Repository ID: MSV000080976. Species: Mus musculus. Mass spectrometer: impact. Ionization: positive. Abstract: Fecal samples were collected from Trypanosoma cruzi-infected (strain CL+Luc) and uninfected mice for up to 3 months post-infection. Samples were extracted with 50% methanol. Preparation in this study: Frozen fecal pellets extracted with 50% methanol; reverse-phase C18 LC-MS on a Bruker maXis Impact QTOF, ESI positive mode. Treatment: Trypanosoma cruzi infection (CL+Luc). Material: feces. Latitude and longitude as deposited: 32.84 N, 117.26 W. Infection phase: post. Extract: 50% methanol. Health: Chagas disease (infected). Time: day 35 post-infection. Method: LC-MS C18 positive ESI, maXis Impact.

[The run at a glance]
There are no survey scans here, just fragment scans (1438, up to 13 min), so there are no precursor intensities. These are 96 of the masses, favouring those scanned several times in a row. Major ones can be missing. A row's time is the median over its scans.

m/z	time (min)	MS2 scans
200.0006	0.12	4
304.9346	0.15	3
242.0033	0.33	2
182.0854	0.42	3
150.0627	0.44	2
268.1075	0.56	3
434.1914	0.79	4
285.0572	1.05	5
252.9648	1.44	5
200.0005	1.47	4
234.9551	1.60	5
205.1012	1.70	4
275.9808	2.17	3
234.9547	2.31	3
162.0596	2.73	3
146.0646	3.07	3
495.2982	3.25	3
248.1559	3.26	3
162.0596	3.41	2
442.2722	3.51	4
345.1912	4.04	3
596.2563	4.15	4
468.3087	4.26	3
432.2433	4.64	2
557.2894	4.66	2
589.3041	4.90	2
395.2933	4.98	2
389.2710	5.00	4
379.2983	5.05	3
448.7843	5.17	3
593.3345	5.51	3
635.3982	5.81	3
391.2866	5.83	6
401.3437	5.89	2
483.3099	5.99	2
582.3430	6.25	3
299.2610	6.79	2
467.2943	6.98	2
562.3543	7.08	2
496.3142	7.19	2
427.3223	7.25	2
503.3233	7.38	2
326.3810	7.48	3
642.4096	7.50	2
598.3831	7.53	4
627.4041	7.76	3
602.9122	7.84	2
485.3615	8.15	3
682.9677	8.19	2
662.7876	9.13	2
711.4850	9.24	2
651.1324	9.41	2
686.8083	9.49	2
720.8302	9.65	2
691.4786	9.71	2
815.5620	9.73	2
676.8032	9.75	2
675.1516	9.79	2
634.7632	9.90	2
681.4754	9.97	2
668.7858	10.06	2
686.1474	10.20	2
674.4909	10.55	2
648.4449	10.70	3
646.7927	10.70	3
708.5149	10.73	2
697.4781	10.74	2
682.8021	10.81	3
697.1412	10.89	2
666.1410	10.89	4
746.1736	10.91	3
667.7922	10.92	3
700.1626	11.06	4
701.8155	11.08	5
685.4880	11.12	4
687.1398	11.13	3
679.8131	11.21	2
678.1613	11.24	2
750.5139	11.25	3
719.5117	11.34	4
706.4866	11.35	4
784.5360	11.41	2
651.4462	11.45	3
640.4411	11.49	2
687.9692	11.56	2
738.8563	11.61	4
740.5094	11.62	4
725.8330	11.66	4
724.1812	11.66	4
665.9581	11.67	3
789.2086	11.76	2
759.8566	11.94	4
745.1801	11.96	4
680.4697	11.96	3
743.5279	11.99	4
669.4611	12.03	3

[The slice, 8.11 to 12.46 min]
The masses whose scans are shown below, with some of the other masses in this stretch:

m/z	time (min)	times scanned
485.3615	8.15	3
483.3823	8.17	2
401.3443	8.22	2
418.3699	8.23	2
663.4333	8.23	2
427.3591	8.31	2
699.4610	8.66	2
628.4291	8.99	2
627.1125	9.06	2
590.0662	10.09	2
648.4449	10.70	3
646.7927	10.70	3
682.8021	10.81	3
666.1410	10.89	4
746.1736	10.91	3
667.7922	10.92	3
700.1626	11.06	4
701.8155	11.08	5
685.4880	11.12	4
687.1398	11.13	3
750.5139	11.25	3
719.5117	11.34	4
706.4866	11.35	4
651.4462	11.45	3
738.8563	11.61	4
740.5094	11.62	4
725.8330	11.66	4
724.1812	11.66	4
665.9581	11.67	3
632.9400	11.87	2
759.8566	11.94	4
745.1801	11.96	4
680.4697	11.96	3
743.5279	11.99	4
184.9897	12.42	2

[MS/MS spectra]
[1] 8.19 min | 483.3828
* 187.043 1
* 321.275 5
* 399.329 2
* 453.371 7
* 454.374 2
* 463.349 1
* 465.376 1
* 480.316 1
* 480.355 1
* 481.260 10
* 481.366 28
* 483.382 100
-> Best ion formula, uncertain: C30H52NaO3+. A better scan would help confirm this.

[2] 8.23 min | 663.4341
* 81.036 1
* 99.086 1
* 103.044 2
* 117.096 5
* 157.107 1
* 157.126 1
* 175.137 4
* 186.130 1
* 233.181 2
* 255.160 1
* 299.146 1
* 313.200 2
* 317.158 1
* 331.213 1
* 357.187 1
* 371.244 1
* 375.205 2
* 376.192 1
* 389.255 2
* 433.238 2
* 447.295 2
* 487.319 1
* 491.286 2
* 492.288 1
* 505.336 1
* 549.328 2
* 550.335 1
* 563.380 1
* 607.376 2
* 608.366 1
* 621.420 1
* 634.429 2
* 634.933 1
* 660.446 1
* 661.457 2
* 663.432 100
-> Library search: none. No confident formula. Precursor loses C2H2O to 621.420, C4H8 to 607.376.

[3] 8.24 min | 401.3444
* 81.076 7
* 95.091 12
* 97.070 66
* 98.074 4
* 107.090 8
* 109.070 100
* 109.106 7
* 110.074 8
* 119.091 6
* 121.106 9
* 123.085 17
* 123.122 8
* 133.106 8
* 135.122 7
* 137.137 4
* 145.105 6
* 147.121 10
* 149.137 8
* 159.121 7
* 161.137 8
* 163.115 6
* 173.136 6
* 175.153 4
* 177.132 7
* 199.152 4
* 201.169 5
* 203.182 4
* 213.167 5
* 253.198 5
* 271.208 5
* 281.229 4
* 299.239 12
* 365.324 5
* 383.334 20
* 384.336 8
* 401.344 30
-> Likely formula C27H44O2 ([M+H]+, ion C27H45O2+). Much of the strong signal is not assigned to this ion.

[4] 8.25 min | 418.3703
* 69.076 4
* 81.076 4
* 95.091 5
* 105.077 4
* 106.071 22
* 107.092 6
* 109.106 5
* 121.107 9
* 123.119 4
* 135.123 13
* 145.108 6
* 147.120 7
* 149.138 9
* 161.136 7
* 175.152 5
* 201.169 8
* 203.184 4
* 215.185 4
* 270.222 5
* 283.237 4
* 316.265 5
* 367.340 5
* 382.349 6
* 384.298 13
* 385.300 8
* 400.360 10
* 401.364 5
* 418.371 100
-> Best ion formula, uncertain: C27H48NO2+.

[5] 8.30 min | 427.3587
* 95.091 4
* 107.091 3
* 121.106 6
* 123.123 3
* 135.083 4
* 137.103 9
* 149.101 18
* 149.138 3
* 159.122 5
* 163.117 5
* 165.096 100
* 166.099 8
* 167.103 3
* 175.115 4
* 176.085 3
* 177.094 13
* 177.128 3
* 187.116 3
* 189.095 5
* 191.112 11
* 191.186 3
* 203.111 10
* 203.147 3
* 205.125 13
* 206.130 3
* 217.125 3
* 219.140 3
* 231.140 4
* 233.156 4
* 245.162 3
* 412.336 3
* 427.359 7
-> Composition C29H47O2+; not identified further. A better scan would help confirm this. Much of the strong signal is not assigned to this ion.

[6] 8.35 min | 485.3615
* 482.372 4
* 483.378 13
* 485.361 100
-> Composition C29H50NaO4+; not identified further. This ion alone may not settle the call.

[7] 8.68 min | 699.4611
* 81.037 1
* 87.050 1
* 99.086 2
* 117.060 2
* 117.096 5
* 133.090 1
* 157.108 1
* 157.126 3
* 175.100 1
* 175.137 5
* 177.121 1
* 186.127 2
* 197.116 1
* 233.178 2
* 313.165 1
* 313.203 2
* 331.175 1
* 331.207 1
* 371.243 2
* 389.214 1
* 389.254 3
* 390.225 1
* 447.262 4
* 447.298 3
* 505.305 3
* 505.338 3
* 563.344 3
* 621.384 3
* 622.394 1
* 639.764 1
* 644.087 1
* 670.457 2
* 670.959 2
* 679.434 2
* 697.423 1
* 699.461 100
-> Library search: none. No confident formula.

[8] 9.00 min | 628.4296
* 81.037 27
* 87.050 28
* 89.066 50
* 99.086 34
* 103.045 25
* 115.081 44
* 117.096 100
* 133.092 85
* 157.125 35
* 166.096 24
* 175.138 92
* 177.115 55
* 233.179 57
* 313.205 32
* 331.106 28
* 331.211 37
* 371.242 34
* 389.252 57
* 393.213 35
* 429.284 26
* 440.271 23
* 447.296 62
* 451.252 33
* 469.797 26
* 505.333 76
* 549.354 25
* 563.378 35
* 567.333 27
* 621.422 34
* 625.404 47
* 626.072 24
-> Likely siloxane background ion. A better scan would help confirm this.

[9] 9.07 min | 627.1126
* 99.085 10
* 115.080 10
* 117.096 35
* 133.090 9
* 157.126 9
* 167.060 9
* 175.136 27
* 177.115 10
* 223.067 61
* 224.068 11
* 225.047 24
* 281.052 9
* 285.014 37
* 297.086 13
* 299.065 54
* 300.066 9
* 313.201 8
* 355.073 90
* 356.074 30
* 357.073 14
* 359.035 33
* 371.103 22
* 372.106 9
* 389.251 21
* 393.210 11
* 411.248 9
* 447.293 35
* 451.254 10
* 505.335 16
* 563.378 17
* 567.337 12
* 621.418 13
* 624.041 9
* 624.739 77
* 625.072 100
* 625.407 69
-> Likely siloxane background ion.

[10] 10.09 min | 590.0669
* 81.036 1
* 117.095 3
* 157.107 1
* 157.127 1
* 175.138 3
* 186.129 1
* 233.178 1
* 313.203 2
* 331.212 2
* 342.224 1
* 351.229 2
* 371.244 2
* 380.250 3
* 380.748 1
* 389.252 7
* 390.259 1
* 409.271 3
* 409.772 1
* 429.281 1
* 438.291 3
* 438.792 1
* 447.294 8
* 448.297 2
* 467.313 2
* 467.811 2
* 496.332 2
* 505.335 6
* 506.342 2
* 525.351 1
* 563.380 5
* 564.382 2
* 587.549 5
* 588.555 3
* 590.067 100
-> Likely inorganic or metal-containing ion. A better scan would help confirm this.

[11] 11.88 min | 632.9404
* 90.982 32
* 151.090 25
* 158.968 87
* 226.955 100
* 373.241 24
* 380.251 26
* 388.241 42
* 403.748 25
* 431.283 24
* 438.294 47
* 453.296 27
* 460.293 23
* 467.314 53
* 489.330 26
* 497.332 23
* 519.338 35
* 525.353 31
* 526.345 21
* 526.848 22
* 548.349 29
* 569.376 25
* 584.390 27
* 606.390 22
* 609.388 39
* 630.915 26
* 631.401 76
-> Likely inorganic or metal-containing ion. A better scan would help confirm this.

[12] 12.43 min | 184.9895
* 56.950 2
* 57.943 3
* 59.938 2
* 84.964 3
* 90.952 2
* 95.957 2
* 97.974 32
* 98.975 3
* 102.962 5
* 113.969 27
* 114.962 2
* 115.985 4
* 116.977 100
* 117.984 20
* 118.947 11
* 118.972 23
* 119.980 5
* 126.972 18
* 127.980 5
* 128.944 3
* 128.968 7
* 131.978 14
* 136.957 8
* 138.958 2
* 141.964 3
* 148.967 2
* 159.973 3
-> Likely inorganic or metal-containing ion.

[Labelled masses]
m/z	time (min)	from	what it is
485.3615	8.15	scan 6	probably C29H50NaO4+
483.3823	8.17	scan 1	tentatively C30H52NaO3+
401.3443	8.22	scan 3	probably C27H44O2 [M+H]+ (the spectrum may be mixed)
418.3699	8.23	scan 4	tentatively C27H48NO2+
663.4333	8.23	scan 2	unassigned
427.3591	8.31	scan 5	probably C29H47O2+ (the spectrum may be mixed)
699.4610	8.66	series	likely a PEG-type polymer or detergent, one of a series 44.026 Da apart in neutral mass
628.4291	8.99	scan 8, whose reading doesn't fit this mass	unassigned
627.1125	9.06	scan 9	probably a siloxane background ion
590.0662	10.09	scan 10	probably an inorganic or metal-containing ion
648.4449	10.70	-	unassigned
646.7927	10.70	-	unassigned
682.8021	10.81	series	likely a PEG-type polymer or detergent, one of a series 44.026 Da apart in neutral mass
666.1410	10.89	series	likely a PEG-type polymer or detergent, one of a series 44.026 Da apart in neutral mass
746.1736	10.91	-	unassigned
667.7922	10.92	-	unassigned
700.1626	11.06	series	likely a PEG-type polymer or detergent, one of a series 44.026 Da apart in neutral mass
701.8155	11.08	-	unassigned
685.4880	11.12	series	likely a PEG-type polymer or detergent, one of a series 44.026 Da apart in neutral mass
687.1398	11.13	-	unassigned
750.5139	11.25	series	likely a PEG-type polymer or detergent, one of a series 44.026 Da apart in neutral mass
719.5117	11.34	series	likely a PEG-type polymer or detergent, one of a series 44.026 Da apart in neutral mass
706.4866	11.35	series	likely a PEG-type polymer or detergent, one of a series 44.026 Da apart in neutral mass
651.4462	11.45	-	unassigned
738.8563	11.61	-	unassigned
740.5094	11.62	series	likely a PEG-type polymer or detergent, one of a series 44.026 Da apart in neutral mass
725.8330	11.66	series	likely a PEG-type polymer or detergent, one of a series 44.026 Da apart in neutral mass
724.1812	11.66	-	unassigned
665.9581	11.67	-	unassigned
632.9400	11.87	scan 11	probably an inorganic or metal-containing ion
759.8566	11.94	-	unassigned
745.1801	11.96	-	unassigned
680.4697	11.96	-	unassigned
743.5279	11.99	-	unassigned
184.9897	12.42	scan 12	probably an inorganic or metal-containing ion